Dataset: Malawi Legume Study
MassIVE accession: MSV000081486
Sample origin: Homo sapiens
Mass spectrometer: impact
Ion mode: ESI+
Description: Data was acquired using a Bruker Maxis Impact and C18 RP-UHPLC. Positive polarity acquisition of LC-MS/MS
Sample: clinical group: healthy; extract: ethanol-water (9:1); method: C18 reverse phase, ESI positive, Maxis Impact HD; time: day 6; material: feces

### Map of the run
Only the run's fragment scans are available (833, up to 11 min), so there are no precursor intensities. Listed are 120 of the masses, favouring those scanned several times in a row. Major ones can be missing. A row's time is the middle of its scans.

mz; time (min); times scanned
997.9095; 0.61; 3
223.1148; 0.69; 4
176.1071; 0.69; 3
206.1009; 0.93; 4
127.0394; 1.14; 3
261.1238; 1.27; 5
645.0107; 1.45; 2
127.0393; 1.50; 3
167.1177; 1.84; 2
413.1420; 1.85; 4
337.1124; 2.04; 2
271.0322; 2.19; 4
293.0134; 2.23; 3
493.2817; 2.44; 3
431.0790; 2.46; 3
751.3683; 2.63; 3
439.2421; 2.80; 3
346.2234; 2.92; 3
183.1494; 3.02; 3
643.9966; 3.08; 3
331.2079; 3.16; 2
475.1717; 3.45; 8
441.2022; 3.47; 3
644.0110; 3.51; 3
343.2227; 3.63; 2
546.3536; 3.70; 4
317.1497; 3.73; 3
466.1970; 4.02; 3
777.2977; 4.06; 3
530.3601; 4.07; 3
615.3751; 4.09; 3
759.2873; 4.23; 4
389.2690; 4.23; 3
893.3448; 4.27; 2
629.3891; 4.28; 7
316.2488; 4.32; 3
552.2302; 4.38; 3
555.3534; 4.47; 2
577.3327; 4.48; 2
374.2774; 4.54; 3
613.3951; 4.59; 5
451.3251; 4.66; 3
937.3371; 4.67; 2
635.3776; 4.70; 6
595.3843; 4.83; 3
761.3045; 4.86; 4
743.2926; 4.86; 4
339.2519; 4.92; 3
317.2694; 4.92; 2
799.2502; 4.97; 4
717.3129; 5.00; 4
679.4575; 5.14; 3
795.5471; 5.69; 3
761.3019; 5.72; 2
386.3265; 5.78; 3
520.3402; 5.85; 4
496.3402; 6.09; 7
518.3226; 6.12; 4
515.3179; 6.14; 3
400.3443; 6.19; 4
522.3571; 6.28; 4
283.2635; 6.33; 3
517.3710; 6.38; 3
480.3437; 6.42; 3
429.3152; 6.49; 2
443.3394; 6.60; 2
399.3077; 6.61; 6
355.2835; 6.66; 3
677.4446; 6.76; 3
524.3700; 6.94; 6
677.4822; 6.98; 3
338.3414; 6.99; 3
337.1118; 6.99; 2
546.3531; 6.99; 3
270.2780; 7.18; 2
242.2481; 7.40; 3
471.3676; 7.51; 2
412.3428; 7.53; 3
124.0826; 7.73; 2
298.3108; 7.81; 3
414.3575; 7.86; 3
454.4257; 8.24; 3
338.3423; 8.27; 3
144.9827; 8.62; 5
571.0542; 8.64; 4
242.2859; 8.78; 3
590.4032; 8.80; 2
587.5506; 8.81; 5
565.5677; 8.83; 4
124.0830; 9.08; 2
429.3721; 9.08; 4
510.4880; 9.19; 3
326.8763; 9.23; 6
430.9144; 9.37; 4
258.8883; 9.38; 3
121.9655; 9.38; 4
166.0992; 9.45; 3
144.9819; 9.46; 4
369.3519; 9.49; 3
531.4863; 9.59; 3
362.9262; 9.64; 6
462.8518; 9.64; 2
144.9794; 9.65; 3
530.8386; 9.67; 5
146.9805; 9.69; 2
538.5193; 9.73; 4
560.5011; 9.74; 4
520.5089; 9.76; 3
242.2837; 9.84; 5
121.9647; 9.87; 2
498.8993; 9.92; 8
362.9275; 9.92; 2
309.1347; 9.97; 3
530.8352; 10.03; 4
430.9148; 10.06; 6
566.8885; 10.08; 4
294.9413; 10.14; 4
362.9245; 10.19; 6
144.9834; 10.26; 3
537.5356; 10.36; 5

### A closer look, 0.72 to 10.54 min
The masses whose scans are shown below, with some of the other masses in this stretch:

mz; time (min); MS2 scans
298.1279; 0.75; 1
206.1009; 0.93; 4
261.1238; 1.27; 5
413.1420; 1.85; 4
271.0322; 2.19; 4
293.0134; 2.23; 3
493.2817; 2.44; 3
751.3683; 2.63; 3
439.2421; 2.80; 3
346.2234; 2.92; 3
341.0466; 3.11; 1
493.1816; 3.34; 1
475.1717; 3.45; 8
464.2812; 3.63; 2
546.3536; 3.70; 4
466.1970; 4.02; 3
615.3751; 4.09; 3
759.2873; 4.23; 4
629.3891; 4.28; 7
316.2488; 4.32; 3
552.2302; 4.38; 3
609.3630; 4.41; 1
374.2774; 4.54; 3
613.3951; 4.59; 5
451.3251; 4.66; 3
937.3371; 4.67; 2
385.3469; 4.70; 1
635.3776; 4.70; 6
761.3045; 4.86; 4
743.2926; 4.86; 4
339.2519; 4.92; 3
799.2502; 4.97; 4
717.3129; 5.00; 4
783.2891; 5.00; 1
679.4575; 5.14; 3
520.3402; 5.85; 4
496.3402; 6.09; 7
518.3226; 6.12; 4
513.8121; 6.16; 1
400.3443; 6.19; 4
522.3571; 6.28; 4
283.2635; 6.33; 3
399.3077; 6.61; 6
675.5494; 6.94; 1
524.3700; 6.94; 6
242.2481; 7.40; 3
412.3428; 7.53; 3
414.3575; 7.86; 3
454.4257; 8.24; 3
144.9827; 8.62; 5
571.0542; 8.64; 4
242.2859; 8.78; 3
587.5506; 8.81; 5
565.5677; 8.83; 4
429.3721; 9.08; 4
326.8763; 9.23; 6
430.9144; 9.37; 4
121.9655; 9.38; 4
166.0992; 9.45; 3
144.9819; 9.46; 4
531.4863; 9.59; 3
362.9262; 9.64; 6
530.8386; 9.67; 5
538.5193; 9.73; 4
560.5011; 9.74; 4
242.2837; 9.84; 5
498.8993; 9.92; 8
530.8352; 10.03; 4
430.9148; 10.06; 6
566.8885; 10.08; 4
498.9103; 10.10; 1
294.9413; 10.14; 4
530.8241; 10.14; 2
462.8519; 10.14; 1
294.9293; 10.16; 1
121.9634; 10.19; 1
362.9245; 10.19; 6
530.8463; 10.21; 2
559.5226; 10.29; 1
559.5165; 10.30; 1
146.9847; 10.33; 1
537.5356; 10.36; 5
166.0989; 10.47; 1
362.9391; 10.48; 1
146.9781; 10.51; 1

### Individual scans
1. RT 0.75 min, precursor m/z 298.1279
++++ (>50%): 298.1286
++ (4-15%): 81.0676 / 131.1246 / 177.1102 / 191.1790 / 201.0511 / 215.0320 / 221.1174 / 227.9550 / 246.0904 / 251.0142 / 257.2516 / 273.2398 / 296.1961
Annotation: Best ion formula, uncertain: C14H20NO6+. A better scan would help confirm this.

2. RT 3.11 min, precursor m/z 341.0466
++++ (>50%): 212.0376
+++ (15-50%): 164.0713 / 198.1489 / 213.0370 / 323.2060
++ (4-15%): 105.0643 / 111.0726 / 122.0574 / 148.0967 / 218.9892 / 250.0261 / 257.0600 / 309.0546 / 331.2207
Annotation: Not annotated.

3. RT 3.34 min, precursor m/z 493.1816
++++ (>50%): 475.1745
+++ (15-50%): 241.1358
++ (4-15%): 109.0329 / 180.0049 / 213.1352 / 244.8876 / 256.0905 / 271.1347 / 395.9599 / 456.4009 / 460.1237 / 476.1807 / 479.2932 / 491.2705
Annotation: Ranked ion formulas (unconfirmed): C23H28F2N4O4P+ 0.16.

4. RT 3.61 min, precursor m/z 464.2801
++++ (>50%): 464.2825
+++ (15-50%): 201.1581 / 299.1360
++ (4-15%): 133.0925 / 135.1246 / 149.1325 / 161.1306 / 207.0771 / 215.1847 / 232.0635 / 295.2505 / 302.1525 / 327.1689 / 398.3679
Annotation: Best ion formula, uncertain: C26H42NO4S+. A better scan would help confirm this.

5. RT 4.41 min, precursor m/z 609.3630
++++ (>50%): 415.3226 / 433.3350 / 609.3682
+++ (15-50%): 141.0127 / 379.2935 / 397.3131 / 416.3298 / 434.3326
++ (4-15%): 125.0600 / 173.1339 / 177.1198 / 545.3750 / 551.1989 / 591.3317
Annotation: Best ion formula, uncertain: C33H53O10+. (p = 0.80). Likely class: Steroids and steroid derivatives.
Annotated peaks:
125.0600 C7H9O2+
173.1339 C13H17+
397.3131 C27H41O2+
415.3226 C27H43O3+ (C6H10O7 lost)
433.3350 C27H45O4+ (C6H8O6 lost)
609.3682 precursor

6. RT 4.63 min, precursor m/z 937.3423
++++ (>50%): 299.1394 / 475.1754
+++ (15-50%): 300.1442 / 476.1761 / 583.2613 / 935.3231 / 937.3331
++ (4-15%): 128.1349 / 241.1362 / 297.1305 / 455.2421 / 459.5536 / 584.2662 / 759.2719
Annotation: Best ion formula, uncertain: C45H53N4O18+. (p = 0.72). Likely class: Tetrapyrroles and derivatives. A better scan would help confirm this.
Ranked candidates for C45H52N4O18 [M+H]+:
0.21 Bilirubin diglucuronide, C=CC1=C(C)C(=Cc2[nH]c(Cc3[nH]c(C=C4NC(=O)C(C)=C4C=C)c(C)c3CCC(=O)OC3OC(C(=O)O)C(O)C(O)C3O)c(CCC(=O)OC3OC(C(=O)O)C(O)C(O)C3O)c2C)NC1=O
0.79 not listed
Annotated peaks:
297.1305 C10H21N2O8+
299.1394 C17H19N2O3+
937.3331 precursor

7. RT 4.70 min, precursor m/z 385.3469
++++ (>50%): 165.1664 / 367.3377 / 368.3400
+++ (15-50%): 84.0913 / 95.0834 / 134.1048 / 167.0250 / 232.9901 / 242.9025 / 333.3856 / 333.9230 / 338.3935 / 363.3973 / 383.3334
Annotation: Best ion formula, uncertain: C27H45O+. Some main peaks are unassigned, so the spectrum may be mixed.

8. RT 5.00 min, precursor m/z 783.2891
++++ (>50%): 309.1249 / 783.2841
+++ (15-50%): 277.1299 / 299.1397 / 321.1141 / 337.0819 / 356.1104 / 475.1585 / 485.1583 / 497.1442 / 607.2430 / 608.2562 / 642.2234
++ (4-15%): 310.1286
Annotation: Best ion formula, uncertain: C39H44N4NaO12+. A better scan would help confirm this. (p = 0.71).
Ranked candidates for C39H44N4O12 [M+Na]+:
0.09 Bilirubin glucuronide, C=CC1=C(C)C(=Cc2[nH]c(Cc3[nH]c(C=C4NC(=O)C(C)=C4C=C)c(C)c3CCC(=O)O)c(CCC(=O)OC3OC(C(=O)O)C(O)C(O)C3O)c2C)NC1=O
0.09 mono(glucosyluronic acid)bilirubin, C=CC1=C(C)C(=Cc2[nH]c(Cc3[nH]c(C=C4NC(=O)C(C)=C4C=C)c(C)c3CCC(=O)OC3OC(C(=O)O)C(O)C(O)C3O)c(CCC(=O)O)c2C)NC1=O
0.05 C=CC1=C(C)C(=Cc2[nH]c(Cc3[nH]c(C=C4NC(=O)C(C)=C4C=C)c(C)c3CCC(=O)O)c(CCC(=O)OC3C(O)OC(C(=O)O)C(O)C3O)c2C)NC1=O
0.77 not listed

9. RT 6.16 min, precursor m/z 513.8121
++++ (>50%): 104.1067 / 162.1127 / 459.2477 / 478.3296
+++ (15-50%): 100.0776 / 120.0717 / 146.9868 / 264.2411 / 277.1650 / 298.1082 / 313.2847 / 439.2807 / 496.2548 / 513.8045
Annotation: Fragments with one fitting formula: 104.1067 C5H14NO+. Often a marker: 104.1067 (choline); isomers are possible.

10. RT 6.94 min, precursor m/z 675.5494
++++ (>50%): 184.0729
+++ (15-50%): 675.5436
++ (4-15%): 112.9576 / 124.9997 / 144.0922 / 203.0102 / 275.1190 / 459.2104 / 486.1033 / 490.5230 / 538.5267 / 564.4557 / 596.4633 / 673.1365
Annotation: Ion C37H76N2O6P+, likely [M+H]+ of C37H75N2O6P; structure open. A better scan would help confirm this. (p = 0.85).
Annotated peaks:
124.9997 C2H6O4P+
184.0729 C5H15NO4P+
564.4557 C34H63NO3P+
675.5436 precursor

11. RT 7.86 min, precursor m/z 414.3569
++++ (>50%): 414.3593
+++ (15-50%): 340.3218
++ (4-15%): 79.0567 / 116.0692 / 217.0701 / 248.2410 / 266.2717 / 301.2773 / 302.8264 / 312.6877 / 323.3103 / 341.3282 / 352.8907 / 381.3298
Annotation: Best ion formula, uncertain: C24H48NO4+.

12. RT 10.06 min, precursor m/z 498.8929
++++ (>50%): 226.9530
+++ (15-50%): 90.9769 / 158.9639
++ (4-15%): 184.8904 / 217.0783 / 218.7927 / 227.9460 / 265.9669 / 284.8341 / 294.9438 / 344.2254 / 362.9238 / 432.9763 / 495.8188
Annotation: Reads as inorganic or metal-containing ion. A better scan would help confirm this. (p = 0.64)

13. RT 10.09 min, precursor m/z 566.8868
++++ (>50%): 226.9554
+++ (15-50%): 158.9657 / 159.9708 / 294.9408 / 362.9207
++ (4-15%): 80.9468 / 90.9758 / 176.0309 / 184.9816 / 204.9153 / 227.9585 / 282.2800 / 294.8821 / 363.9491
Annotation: Reads as salt cluster ion. A better scan would help confirm this. (p = 0.73)

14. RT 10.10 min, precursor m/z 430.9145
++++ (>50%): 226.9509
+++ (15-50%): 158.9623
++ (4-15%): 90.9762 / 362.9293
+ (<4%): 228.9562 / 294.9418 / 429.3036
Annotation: Reads as salt cluster ion. (p = 0.80)

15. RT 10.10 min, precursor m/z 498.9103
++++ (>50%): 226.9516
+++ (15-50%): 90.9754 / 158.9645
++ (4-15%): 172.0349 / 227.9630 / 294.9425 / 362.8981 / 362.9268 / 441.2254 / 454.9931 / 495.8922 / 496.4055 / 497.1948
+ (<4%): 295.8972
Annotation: Reads as inorganic or metal-containing ion. (p = 0.80)

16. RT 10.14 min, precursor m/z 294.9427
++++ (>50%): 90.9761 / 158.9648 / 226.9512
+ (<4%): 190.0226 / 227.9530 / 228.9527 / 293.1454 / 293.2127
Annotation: Reads as inorganic or metal-containing ion. (p = 0.80)

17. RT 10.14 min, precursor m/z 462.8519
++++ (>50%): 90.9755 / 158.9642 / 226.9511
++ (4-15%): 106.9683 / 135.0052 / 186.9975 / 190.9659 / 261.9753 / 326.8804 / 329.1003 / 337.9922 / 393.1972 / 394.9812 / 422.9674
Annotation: Reads as inorganic or metal-containing ion. A better scan would help confirm this. (p = 0.63)

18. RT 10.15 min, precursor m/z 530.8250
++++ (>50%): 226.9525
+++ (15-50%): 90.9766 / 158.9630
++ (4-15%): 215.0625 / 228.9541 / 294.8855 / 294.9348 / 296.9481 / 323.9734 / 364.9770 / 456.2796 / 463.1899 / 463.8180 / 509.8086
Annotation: Reads as inorganic or metal-containing ion. A better scan would help confirm this. (p = 0.74)

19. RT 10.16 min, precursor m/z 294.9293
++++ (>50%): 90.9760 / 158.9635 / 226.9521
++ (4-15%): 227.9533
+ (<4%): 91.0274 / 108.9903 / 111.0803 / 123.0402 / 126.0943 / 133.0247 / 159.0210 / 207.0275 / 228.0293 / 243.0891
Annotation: Reads as inorganic or metal-containing ion. (p = 0.80)

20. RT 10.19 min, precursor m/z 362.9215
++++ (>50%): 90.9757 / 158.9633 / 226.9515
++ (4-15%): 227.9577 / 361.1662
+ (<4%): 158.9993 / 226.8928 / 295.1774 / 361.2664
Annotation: Reads as inorganic or metal-containing ion. (p = 0.80)

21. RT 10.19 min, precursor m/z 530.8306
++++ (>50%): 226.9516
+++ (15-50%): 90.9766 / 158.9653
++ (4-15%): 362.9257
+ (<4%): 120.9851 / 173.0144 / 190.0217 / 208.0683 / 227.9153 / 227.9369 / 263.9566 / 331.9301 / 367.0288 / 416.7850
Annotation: Reads as inorganic or metal-containing ion. (p = 0.80)

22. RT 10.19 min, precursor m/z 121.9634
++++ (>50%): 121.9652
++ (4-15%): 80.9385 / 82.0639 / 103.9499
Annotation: Reads as inorganic or metal-containing ion. (p = 0.80)

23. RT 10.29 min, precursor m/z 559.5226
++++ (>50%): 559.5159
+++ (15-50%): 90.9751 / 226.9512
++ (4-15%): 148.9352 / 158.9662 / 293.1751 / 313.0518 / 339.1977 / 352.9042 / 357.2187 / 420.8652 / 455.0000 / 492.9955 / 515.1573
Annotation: Best ion formula, uncertain: C34H68N2NaO2+. Another ion of the same compound would help confirm this.

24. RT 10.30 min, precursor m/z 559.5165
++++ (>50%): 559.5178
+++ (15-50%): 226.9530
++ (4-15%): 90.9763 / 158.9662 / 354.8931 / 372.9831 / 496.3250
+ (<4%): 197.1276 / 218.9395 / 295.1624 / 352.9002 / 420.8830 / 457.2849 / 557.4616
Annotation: Best ion formula, uncertain: C34H68N2NaO2+. Another ion of the same compound would help confirm this.

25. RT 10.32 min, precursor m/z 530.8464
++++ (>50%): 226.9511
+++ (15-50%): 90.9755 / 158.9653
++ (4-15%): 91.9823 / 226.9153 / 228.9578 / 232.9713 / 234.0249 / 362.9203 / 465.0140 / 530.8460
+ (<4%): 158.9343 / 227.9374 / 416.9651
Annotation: Reads as inorganic or metal-containing ion. (p = 0.80)

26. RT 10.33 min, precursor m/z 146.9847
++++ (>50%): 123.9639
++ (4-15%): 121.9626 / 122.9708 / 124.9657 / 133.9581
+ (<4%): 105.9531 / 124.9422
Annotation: Reads as inorganic or metal-containing ion. (p = 0.80)

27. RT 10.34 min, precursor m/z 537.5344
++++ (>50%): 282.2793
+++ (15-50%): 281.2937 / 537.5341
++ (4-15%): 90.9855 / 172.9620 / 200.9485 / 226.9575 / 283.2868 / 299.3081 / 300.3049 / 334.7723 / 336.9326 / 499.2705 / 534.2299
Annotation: Best ion formula, uncertain: C34H69N2O2+. (p = 0.55).
Ranked candidates for C34H68N2O2 [M+H]+:
0.22 N-[2-(hexadecanoylamino)ethyl]hexadecanamide, CCCCCCCCCCCCCCCC(=O)NCCNC(=O)CCCCCCCCCCCCCCC
0.03 2-hexyl-N-[2-(2-hexyldecanoylamino)ethyl]decanamide, CCCCCCCCC(CCCCCC)C(=O)NCCNC(=O)C(CCCCCC)CCCCCCCC
0.75 not listed
Annotated peaks:
281.2937 C18H37N2+
282.2793 C18H36NO+
299.3081 C18H39N2O+
537.5341 precursor

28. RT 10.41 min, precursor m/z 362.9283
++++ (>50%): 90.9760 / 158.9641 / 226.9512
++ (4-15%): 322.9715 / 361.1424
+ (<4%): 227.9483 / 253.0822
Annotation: Reads as salt cluster ion. (p = 0.80)

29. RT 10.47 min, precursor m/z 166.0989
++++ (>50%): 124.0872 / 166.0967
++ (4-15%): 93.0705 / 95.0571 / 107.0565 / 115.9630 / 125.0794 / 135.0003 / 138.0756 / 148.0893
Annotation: Ion C8H12N3O+, likely [M+H]+ of C8H11N3O; structure open. (p = 0.84).
Ranked candidates for C8H11N3O [M+H]+:
0.05 CC(=O)Nc1ccc(C)c(N)n1 (in silico)
0.05 CC(=O)Nc1nc(N)ccc1C (in silico)
0.90 not listed
Annotated peaks:
93.0705 C7H9+ (CH3N3O lost)
124.0872 C6H10N3+ (C2H2O lost)
166.0967 precursor

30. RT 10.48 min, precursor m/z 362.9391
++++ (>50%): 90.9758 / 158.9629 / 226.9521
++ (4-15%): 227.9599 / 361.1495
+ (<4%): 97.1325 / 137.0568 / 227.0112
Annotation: Reads as inorganic or metal-containing ion. (p = 0.80)

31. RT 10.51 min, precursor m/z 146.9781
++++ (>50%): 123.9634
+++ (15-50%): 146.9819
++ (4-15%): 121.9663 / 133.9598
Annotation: Reads as inorganic or metal-containing ion. (p = 0.80)

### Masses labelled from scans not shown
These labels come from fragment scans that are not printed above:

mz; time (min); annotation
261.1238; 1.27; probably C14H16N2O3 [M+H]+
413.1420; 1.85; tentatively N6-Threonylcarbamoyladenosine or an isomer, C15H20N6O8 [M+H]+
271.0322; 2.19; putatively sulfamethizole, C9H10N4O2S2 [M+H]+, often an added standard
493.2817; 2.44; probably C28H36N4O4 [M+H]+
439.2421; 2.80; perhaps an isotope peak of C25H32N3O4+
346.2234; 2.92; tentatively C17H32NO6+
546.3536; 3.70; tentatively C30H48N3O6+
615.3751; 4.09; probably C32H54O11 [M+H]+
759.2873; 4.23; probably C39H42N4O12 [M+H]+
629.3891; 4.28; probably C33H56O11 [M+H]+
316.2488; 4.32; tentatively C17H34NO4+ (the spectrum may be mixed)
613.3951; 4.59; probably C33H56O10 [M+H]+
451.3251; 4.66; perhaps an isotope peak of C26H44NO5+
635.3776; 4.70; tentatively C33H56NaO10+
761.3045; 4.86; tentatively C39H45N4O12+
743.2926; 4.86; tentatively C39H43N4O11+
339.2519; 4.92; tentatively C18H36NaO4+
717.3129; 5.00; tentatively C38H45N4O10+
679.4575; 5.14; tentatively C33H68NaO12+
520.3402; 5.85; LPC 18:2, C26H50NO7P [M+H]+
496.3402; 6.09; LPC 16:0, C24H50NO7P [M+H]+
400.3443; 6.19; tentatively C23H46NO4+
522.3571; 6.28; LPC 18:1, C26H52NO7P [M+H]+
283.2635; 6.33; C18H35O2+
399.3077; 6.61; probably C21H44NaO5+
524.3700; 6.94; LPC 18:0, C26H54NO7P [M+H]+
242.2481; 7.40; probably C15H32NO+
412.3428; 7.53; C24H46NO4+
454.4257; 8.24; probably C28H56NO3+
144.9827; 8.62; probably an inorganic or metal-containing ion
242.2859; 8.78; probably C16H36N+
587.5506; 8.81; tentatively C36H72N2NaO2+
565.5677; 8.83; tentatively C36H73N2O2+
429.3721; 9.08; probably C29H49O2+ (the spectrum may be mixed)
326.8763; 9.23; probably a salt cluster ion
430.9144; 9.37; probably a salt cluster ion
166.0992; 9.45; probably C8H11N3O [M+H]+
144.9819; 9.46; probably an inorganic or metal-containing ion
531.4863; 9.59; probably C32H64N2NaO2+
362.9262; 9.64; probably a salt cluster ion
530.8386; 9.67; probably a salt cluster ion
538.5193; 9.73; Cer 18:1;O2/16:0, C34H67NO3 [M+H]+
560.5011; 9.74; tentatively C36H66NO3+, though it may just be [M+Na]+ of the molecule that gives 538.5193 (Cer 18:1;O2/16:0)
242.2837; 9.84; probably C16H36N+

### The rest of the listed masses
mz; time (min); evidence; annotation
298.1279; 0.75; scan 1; tentatively C14H20NO6+
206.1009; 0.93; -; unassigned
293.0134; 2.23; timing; probably [M+Na]+ of the molecule that gives 271.0322 (putatively sulfamethizole), often an added standard
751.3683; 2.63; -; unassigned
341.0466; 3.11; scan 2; unassigned
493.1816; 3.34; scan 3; unassigned
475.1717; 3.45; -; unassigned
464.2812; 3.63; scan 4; tentatively C26H42NO4S+
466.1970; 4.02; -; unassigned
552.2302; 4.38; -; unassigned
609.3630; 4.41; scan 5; tentatively C33H53O10+
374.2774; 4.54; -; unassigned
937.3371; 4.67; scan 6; tentatively C45H53N4O18+
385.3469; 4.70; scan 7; tentatively C27H45O+ (the spectrum may be mixed)
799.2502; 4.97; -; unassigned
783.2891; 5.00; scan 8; tentatively C39H44N4NaO12+
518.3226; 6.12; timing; probably [M+Na]+ of the molecule that gives 496.3402 (LPC 16:0)
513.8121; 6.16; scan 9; unassigned
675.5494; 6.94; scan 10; probably C37H75N2O6P [M+H]+
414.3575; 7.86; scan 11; tentatively C24H48NO4+
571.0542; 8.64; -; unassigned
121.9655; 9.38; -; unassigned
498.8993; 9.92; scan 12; probably an inorganic or metal-containing ion
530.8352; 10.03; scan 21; probably an inorganic or metal-containing ion
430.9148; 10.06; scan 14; probably a salt cluster ion
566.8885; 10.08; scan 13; probably a salt cluster ion
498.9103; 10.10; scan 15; probably an inorganic or metal-containing ion
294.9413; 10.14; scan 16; probably an inorganic or metal-containing ion
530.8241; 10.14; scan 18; probably an inorganic or metal-containing ion
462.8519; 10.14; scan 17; probably an inorganic or metal-containing ion
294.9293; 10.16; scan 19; probably an inorganic or metal-containing ion
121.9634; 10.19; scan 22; probably an inorganic or metal-containing ion
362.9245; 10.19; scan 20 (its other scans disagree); probably an inorganic or metal-containing ion
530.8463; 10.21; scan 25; probably an inorganic or metal-containing ion
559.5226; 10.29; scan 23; tentatively C34H68N2NaO2+
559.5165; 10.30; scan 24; tentatively C34H68N2NaO2+
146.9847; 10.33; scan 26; probably an inorganic or metal-containing ion
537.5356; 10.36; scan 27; tentatively C34H69N2O2+
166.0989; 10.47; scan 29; probably C8H11N3O [M+H]+
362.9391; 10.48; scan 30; probably an inorganic or metal-containing ion
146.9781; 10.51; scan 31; probably an inorganic or metal-containing ion

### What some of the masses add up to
- At 2.19 min, 2 masses probably come from one molecule, putatively sulfamethizole (C9H10N4O2S2), often an added standard: 271.0322 [M+H]+ and 293.0134 [M+Na]+.
- At 6.09 min, 2 masses probably come from one molecule, LPC 16:0 (C24H50NO7P): 496.3402 [M+H]+ and 518.3226 [M+Na]+.